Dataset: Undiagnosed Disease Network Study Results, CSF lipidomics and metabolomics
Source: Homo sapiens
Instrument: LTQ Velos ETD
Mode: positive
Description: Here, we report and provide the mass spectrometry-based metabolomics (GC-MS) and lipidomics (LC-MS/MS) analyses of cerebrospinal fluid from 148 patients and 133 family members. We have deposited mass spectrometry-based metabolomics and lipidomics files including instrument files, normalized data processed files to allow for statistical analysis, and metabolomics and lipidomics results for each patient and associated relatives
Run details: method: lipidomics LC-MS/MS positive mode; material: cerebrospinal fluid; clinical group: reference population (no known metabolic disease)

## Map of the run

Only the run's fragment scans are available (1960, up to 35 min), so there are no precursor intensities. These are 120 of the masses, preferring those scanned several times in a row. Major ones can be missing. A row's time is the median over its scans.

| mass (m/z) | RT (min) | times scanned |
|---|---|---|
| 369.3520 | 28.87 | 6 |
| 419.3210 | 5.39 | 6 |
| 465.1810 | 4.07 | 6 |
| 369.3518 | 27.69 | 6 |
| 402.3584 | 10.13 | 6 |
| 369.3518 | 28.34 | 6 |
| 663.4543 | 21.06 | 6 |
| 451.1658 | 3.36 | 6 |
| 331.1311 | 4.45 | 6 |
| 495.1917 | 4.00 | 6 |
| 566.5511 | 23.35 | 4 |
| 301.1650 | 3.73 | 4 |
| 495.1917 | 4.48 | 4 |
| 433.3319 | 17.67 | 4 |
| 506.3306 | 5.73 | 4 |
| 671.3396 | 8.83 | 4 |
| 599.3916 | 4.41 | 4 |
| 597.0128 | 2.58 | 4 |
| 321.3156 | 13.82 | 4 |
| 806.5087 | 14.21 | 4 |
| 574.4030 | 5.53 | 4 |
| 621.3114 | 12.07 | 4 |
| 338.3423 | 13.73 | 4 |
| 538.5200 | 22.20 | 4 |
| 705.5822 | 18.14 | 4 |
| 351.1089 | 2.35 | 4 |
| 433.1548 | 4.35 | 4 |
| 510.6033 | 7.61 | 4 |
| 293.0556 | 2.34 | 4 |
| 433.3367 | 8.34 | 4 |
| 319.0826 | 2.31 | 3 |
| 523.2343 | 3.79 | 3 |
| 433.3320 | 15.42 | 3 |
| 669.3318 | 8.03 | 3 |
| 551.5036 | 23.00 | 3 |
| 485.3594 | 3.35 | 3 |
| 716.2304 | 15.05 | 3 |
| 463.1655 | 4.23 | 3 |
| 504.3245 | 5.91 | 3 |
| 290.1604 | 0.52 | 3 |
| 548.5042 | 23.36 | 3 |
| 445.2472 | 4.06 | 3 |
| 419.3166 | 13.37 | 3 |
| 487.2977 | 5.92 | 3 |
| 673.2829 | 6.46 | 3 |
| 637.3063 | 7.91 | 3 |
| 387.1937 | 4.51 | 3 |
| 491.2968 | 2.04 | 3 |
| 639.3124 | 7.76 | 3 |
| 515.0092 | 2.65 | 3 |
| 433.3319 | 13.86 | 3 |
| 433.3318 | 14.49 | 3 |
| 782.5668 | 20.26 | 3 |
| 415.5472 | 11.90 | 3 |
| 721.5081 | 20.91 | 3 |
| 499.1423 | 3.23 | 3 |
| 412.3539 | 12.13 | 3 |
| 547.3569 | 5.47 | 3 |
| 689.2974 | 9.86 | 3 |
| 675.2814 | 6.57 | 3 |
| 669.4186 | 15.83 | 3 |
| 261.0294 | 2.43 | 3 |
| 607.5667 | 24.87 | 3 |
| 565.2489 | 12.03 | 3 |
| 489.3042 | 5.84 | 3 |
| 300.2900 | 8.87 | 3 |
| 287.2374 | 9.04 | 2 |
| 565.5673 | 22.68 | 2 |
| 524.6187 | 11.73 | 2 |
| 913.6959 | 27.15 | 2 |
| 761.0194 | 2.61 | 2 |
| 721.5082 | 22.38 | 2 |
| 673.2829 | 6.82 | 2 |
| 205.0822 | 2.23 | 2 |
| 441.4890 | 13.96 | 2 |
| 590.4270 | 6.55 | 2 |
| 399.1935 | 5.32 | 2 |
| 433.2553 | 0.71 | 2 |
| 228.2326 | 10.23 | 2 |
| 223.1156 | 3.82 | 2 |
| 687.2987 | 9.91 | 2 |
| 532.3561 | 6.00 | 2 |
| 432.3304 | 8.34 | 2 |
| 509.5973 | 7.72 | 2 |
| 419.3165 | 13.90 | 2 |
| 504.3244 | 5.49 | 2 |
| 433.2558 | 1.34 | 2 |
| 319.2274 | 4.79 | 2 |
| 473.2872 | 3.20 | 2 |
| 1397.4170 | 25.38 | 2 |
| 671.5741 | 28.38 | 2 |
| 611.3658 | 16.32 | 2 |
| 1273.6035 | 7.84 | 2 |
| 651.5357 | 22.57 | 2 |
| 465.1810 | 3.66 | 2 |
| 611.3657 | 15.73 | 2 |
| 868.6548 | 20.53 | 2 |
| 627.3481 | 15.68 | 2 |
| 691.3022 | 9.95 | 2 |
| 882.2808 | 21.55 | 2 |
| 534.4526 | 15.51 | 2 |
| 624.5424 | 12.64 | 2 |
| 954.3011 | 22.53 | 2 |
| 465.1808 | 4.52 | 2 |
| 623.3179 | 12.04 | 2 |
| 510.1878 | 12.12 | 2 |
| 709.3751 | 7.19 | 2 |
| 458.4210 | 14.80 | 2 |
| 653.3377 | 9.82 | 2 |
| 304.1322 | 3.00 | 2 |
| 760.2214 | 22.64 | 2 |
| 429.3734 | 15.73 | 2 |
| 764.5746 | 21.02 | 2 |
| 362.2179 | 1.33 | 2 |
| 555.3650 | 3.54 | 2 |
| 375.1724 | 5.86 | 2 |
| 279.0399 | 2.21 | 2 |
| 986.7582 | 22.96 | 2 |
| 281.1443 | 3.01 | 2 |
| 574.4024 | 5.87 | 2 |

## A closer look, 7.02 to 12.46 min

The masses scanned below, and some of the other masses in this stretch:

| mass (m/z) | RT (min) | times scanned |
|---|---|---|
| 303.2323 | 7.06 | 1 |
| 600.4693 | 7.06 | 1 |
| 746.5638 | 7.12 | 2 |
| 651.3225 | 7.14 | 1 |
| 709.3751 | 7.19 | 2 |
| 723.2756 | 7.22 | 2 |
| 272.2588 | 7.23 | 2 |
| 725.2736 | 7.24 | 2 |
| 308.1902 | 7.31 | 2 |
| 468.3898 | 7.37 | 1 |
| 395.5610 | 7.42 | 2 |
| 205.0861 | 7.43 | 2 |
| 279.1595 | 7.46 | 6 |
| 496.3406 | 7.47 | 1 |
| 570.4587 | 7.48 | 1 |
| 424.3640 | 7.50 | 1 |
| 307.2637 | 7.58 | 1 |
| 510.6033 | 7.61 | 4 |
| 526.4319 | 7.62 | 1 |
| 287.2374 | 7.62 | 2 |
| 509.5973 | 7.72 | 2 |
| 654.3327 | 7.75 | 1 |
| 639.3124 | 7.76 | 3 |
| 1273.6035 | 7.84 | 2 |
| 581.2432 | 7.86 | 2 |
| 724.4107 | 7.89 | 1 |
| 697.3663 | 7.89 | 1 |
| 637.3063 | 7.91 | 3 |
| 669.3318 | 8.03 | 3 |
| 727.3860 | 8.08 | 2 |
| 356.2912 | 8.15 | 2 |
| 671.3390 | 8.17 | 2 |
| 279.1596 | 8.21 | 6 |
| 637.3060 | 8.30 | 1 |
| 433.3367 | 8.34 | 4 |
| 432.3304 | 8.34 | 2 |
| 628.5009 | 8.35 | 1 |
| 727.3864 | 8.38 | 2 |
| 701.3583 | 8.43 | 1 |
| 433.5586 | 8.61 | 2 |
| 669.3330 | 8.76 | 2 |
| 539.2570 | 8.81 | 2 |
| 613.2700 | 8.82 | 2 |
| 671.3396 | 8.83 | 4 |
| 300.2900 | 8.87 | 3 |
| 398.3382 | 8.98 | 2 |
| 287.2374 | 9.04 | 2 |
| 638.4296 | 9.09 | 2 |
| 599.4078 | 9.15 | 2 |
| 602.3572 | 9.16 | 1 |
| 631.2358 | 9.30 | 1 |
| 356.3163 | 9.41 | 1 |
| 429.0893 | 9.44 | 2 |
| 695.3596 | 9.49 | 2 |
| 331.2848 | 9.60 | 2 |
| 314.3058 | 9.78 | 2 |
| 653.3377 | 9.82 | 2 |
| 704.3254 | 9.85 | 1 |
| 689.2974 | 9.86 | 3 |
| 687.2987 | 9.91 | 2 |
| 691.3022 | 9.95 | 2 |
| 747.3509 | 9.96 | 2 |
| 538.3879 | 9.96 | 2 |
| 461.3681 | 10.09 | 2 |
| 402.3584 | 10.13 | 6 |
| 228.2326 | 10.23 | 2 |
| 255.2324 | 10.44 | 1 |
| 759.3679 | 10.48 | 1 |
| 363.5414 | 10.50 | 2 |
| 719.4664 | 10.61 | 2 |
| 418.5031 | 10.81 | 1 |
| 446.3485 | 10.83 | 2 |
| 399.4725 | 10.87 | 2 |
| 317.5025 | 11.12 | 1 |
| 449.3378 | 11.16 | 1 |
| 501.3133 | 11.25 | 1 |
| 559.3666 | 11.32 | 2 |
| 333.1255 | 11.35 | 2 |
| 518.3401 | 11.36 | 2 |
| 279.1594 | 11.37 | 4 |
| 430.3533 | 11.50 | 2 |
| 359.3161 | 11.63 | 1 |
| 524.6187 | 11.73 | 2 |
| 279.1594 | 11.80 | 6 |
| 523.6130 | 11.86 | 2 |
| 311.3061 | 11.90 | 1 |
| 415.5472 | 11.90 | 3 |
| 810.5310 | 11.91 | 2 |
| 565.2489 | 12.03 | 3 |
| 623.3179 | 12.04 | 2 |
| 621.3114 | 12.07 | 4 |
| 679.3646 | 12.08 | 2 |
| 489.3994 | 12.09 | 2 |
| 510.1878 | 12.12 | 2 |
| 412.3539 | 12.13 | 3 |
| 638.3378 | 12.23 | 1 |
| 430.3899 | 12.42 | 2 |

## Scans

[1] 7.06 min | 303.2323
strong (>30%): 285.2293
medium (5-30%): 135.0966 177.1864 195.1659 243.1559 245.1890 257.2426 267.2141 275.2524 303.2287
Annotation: Likely formula C20H30O2 ([M+H]+, ion C20H31O2+). Much of the strong signal is not assigned to this ion.

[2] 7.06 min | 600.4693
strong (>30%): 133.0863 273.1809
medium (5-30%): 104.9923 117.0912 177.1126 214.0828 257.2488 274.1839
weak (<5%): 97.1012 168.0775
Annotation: [M+NH4]+ of C30H62O10; probably Polidocanol, CCCCCCCCCCCCOCCOCCOCCOCCOCCOCCOCCOCCOCCO or a near isomer. Class: Organooxygen compounds.
Assigned peaks: m/z 257.2488 C16H33O2+; m/z 177.1126 C8H17O4+; m/z 133.0863 C6H13O3+; m/z 117.0912 C6H13O2+

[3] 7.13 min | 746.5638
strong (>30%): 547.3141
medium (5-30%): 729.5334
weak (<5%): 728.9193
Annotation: Ion formula C37H80NO13+; adduct and structure open. A better scan would help confirm this. Much of the strong signal is not assigned to this ion.

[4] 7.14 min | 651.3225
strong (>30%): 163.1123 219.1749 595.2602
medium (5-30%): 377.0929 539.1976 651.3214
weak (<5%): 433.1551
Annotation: Tentative formulas, best first: C30H51O15+, score 0.43. Losses from the precursor: C4H8 to 595.2602. By mass alone: 163.1123 C11H15O+.

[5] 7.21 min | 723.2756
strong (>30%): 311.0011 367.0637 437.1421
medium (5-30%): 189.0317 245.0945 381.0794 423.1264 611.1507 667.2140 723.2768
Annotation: Tentative formulas, best first: C40H44NaO11+, score 0.17. Losses from the precursor: C4H8 to 667.2140.

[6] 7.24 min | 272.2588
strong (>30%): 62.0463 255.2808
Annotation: Ion formula C16H34NO2+; adduct and structure open. Much of the strong signal is not assigned to this ion.

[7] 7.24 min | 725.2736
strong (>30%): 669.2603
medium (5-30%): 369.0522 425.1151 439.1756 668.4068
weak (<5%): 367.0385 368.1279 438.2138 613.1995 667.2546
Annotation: Tentative formulas, best first: C28H45N4O18+, score 0.09.

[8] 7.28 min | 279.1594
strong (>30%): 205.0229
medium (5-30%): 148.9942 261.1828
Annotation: Ion formula C16H23O4+; adduct and structure open. A better scan would help confirm this. Much of the strong signal is not assigned to this ion.

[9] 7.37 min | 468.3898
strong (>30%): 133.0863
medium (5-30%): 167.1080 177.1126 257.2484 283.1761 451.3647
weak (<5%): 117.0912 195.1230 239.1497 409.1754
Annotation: [M+NH4]+ of C24H50O7; a weak lead is Hexaethylene glycol monododecyl ether, CCCCCCCCCCCCOCCOCCOCCOCCOCCOCCO or something close to it. Class: Organooxygen compounds.
Assigned peaks: m/z 451.3647 C24H51O7+ (NH3 lost); m/z 283.1761 C12H27O7+; m/z 257.2484 C16H33O2+; m/z 239.1497 C10H23O6+; m/z 195.1230 C8H19O5+

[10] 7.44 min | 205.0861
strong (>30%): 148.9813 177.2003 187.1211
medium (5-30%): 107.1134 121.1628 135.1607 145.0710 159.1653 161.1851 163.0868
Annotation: Best ion formula, uncertain: C12H13O3+. A better scan would help confirm this. Much of the strong signal is not assigned to this ion.

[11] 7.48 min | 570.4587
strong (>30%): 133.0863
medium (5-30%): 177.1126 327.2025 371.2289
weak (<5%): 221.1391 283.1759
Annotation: Likely formula C29H60O9 ([M+NH4]+, ion C29H64NO9+). Class: Organooxygen compounds.
Ranked candidates for C29H60O9 [M+NH4]+: 27% CCCCCCCCCCCC(C)OCCOCCOCCOCCOCCOCCOCCOCCO; 18% CCCCCCCCCCCCCOCCOCCOCCOCCOCCOCCOCCOCCO; 55% not listed
Assigned peaks: m/z 371.2289 C16H35O9+; m/z 327.2025 C14H31O8+; m/z 177.1126 C8H17O4+; m/z 133.0863 C6H13O3+

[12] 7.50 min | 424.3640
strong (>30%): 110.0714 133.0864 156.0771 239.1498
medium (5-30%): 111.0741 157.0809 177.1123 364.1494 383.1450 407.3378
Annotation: [M+NH4]+ of C22H46O6; a weak lead is Laureth-5, CCCCCCCCCCCCOCCOCCOCCOCCOCCO or something close to it. Class: Organooxygen compounds.
Assigned peaks: m/z 407.3378 C22H47O6+ (NH3 lost); m/z 239.1498 C10H23O6+

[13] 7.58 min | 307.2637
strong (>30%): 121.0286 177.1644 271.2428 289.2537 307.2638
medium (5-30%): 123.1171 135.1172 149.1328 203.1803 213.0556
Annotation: Likely formula C20H34O2 ([M+H]+, ion C20H35O2+).
Assigned peaks: m/z 307.2638 C20H35O2+ (precursor); m/z 289.2537 C20H33O+ (H2O lost); m/z 271.2428 C20H31+ (2 H2O lost); m/z 203.1803 C15H23+; m/z 177.1644 C13H21+; m/z 149.1328 C11H17+; m/z 135.1172 C10H15+; m/z 123.1171 C9H15+

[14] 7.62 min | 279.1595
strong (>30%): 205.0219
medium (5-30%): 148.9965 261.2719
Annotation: Ion formula C16H23O4+; adduct and structure open. A better scan would help confirm this. Much of the strong signal is not assigned to this ion.

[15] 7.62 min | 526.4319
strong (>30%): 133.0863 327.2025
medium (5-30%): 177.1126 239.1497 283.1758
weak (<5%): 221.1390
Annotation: Likely formula C27H56O8 ([M+NH4]+, ion C27H60NO8+). Class: Organooxygen compounds.
Ranked candidates for C27H56O8 [M+NH4]+: 17% CCCCCCCCCCCCCOCCOCCOCCOCCOCCOCCOCCO; 9% CCCCCCCCCCCC(C)OCCOCCOCCOCCOCCOCCOCCO (in silico); 74% not listed
Assigned peaks: m/z 327.2025 C14H31O8+; m/z 283.1758 C12H27O7+; m/z 239.1497 C10H23O6+

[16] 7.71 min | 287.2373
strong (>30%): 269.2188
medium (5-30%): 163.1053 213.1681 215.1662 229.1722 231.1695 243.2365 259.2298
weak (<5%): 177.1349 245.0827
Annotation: Best ion formula, uncertain: C20H31O+. A better scan would help confirm this. Much of the strong signal is not assigned to this ion.

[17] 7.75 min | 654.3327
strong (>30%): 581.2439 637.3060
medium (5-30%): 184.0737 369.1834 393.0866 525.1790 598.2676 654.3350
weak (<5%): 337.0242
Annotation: Best ion formula, uncertain: C33H54NO8P2+.
Ranked candidates for C33H50O8P2 [M+NH4]+: 33% CC(C)(C)c1ccc(OP2(=O)OCC3(CO2)COP(=O)(Oc2ccc(C(C)(C)C)cc2C(C)(C)C)OC3)c(C(C)(C)C)c1; 67% not listed
Assigned peaks: m/z 654.3350 C33H54NO8P2+ (precursor); m/z 637.3060 C33H51O8P2+ (NH3 lost); m/z 598.2676 C29H46NO8P2+ (C4H8 lost); m/z 581.2439 C29H43O8P2+ (C4H11N lost); m/z 525.1790 C25H35O8P2+; m/z 393.0866 C15H23O8P2+; m/z 369.1834 C19H30O5P+; m/z 184.0737 C5H15NO4P+

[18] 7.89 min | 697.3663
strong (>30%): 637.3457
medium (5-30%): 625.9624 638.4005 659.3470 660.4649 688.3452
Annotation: Tentative formulas, best first: C32H57O16+, score 0.13. Losses from the precursor: C2H4O2 to 637.3457.

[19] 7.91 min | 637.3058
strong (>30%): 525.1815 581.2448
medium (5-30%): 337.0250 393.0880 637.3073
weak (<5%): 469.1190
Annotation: Best ion formula, uncertain: C33H51O8P2+. Another ion of the same compound would help confirm this.
Assigned peaks: m/z 637.3073 C33H51O8P2+ (precursor); m/z 581.2448 C29H43O8P2+ (C4H8 lost); m/z 525.1815 C25H35O8P2+; m/z 469.1190 C21H27O8P2+; m/z 393.0880 C15H23O8P2+

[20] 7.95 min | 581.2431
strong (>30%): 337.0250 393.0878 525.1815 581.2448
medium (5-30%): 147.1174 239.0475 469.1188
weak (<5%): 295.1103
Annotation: Tentative formulas, best first: C23H42NaO15+, score 0.16. Losses from the precursor: C4H8 to 525.1815. By mass alone: 147.1174 C11H15+.

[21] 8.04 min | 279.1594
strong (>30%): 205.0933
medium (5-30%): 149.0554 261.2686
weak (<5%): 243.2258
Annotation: Ion formula C16H23O4+; adduct and structure open. A better scan would help confirm this. Much of the strong signal is not assigned to this ion.

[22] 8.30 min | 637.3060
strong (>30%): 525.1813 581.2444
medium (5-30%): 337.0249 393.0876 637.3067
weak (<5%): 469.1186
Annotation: Tentative formulas, best first: C29H49O15+, score 0.46; C27H50NaO15+, score 0.39. Losses from the precursor: C4H8 to 581.2444.

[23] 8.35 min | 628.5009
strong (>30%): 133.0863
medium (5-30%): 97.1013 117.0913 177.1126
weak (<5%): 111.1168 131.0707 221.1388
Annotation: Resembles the [M+NH4]+ spectrum of Polidocanol (CCCCCCCCCCCCOCCOCCOCCOCCOCCOCCOCCOCCOCCO, m/z 600.4681); the precursor differs by +C2H4. Ion C32H70NO10+, neutral C32H66O10. Most simply C2H4 more (chain two carbons longer, or two methyls), position undetermined. The formula is firmer than the structure.
Assigned peaks: m/z 221.1388 C10H21O5+; m/z 177.1126 C8H17O4+; m/z 133.0863 C6H13O3+; m/z 131.0707 C6H11O3+; m/z 117.0913 C6H13O2+; m/z 111.1168 C8H15+; m/z 97.1013 C7H13+

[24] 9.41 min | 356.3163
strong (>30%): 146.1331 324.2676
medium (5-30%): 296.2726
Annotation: Ion formula C21H42NO3+; adduct and structure open.

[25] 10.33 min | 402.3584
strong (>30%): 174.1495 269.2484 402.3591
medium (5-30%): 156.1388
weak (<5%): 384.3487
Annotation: Likely formula C23H47NO4 ([M+H]+, ion C23H48NO4+).
Assigned peaks: m/z 402.3591 C23H48NO4+ (precursor); m/z 384.3487 C23H46NO3+ (H2O lost); m/z 269.2484 C17H33O2+; m/z 174.1495 C9H20NO2+; m/z 156.1388 C9H18NO+

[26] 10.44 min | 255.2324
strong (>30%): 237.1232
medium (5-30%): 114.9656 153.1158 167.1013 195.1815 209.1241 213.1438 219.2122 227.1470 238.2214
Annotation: Best ion formula, uncertain: C16H31O2+.

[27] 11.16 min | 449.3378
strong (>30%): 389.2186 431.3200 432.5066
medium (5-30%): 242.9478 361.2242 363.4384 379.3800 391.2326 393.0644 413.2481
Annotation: Best ion formula, uncertain: C26H45N2O4+.

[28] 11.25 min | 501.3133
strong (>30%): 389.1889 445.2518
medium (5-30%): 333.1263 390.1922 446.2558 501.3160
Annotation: Likely formula C30H45O4P ([M+H]+, ion C30H46O4P+).
Ranked candidates for C30H45O4P [M+H]+: 22% CC1c2cc(C(C)(C)C)cc(C(C)(C)C)c2OP(=O)(O)Oc2c1cc(C(C)(C)C)cc2C(C)(C)C; 6% Cc1c(C(C)(C)C)cc(C(C)(C)C)c2c1-c1c(C)c(C(C)(C)C)cc(C(C)(C)C)c1OP(=O)(O)O2; 4% CC(C)(C)c1cc2c(c(C(C)(C)C)c1)OP(=O)(O)Oc1c(cc(C(C)(C)C)cc1C(C)(C)C)CC2; 68% not listed
Assigned peaks: m/z 501.3160 C30H46O4P+ (precursor); m/z 445.2518 C26H38O4P+ (C4H8 lost); m/z 389.1889 C22H30O4P+; m/z 333.1263 C18H22O4P+

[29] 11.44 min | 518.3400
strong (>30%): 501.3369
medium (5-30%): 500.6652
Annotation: Best ion formula, uncertain: C30H49NO4P+. Another ion of the same compound would help confirm this.
Assigned peaks: m/z 501.3369 C30H48NO3P+•

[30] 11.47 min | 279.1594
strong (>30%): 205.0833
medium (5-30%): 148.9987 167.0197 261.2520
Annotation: Ion formula C16H23O4+; adduct and structure open. A better scan would help confirm this. Much of the strong signal is not assigned to this ion.

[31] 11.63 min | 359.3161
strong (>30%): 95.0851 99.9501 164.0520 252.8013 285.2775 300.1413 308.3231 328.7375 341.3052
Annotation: Probably MG 18:0, C21H42O4, as [M+H]+.
Assigned peaks: m/z 341.3052 C21H41O3+ (H2O lost); m/z 285.2775 C18H37O2+ (C3H6O2 lost); m/z 95.0851 C7H11+

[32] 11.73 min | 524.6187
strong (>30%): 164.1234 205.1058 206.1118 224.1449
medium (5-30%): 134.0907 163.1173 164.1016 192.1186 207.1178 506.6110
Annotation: Reads as inorganic or metal-containing ion. A better scan would help confirm this.

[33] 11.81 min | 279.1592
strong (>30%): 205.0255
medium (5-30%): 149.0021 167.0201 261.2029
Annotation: Ion formula C16H23O4+; adduct and structure open. A better scan would help confirm this. Much of the strong signal is not assigned to this ion.

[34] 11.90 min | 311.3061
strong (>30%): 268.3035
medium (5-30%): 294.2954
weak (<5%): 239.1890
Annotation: Best ion formula, uncertain: C19H39N2O+. Much of the strong signal is not assigned to this ion.

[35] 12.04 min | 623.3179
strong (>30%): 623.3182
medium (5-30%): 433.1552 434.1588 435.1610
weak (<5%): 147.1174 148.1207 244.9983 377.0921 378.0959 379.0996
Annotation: Best ion formula, uncertain: C33H51O7P2+. What was isolated is the M+2 isotope of that ion.

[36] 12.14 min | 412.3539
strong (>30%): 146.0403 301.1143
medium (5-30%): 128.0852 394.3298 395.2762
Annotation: Ion formula C23H46N3O3+; adduct and structure open. A better scan would help confirm this.

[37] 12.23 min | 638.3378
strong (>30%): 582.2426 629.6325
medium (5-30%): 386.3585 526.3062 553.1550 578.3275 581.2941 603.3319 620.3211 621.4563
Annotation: Best ion formula, uncertain: C33H54NO7P2+. Another ion of the same compound would help confirm this. Much of the strong signal is not assigned to this ion.

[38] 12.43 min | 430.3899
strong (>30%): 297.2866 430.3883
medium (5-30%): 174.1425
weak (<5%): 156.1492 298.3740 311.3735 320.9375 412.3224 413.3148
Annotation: Ion formula C25H52NO4+; adduct and structure open. A better scan would help confirm this.

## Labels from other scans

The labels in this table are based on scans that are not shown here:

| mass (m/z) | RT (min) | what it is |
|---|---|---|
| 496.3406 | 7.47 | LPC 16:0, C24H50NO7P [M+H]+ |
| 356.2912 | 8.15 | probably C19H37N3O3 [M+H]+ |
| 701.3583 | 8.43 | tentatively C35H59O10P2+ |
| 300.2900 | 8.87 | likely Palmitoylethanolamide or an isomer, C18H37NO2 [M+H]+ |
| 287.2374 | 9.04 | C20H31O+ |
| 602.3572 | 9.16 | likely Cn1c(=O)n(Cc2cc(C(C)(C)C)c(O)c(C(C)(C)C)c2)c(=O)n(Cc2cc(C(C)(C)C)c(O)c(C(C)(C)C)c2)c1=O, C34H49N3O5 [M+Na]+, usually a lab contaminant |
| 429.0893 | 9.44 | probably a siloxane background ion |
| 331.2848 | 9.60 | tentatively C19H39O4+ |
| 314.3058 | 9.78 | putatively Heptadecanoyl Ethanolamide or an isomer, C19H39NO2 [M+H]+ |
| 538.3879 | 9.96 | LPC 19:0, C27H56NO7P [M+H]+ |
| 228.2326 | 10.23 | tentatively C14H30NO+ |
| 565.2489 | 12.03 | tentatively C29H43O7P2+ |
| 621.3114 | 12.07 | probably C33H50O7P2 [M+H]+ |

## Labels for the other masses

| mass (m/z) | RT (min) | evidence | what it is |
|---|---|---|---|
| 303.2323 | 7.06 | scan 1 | probably C20H30O2 [M+H]+ (the spectrum may be mixed) |
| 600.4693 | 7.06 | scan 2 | likely Polidocanol or an isomer, C30H62O10 [M+NH4]+, usually a lab contaminant |
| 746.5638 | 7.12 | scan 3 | probably C37H80NO13+ (the spectrum may be mixed) |
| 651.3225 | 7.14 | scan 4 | unknown |
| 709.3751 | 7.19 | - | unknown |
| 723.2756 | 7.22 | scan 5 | unknown |
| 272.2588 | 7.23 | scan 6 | probably C16H34NO2+ (the spectrum may be mixed) |
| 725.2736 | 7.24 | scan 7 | unknown |
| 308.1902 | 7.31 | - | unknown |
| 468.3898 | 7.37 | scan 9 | tentatively Hexaethylene glycol monododecyl ether or an isomer, C24H50O7 [M+NH4]+, usually a lab contaminant |
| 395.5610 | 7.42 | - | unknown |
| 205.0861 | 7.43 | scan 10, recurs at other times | tentatively C12H13O3+ (the spectrum may be mixed) (perhaps background, or a peak's tail) |
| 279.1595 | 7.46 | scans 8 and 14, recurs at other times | probably C16H23O4+ (the spectrum may be mixed) (perhaps background, or a peak's tail) |
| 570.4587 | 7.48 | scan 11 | probably C29H60O9 [M+NH4]+ |
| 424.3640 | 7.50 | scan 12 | tentatively Laureth-5 or an isomer, C22H46O6 [M+NH4]+, usually a lab contaminant |
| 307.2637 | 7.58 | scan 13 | probably C20H34O2 [M+H]+ |
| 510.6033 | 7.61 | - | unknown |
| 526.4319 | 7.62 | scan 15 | probably C27H56O8 [M+NH4]+ |
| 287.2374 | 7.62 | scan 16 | tentatively C20H31O+ (the spectrum may be mixed) |
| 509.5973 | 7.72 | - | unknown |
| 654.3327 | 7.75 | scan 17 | tentatively C33H54NO8P2+ |
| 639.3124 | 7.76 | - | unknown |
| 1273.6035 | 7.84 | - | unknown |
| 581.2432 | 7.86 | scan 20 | unknown |
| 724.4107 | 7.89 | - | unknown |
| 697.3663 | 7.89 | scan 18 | unknown |
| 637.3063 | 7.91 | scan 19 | tentatively C33H51O8P2+ |
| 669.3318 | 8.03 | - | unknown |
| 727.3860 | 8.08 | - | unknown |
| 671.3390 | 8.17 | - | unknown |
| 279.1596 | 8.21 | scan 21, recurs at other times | probably C16H23O4+ (the spectrum may be mixed) (perhaps background, or a peak's tail) |
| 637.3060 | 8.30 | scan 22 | unknown |
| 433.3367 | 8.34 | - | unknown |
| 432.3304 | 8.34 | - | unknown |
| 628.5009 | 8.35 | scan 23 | probably C32H66O10 [M+NH4]+ |
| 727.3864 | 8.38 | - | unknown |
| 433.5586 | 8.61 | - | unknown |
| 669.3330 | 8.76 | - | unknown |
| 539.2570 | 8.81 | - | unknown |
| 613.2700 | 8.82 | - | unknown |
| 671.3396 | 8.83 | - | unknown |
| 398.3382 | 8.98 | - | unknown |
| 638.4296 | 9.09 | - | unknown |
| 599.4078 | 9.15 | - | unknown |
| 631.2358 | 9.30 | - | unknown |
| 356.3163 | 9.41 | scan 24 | C21H42NO3+ |
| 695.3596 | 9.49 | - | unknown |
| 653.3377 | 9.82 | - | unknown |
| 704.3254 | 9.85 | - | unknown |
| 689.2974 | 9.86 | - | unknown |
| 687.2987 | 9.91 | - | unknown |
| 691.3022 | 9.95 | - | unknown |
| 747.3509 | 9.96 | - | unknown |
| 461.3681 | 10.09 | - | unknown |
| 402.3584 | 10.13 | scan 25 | probably C23H47NO4 [M+H]+ |
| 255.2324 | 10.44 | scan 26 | tentatively C16H31O2+ |
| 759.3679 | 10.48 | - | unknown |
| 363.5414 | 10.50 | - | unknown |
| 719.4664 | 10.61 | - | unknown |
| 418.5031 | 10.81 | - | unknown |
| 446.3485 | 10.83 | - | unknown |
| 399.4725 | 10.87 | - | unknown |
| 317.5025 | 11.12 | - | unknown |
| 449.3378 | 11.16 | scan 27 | tentatively C26H45N2O4+ |
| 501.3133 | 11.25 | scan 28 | probably C30H45O4P [M+H]+ |
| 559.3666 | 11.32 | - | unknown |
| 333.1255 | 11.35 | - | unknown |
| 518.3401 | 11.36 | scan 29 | tentatively C30H49NO4P+ |
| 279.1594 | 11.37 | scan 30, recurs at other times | probably C16H23O4+ (the spectrum may be mixed) (perhaps background, or a peak's tail) |
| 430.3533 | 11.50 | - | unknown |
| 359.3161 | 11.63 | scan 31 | likely MG 18:0, C21H42O4 [M+H]+ |
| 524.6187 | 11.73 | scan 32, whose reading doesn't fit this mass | unknown |
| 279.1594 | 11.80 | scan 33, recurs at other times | probably C16H23O4+ (the spectrum may be mixed) (perhaps background, or a peak's tail) |
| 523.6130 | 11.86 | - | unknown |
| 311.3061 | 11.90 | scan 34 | tentatively C19H39N2O+ (the spectrum may be mixed) |
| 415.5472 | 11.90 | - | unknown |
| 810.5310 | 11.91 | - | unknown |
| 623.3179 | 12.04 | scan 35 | perhaps an isotope peak of C33H51O7P2+ |
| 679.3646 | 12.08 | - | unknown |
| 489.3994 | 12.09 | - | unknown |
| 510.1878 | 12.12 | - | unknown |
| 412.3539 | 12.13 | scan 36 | probably C23H46N3O3+ |
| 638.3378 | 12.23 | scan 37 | tentatively C33H54NO7P2+ (the spectrum may be mixed) |
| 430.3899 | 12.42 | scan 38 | probably C25H52NO4+ |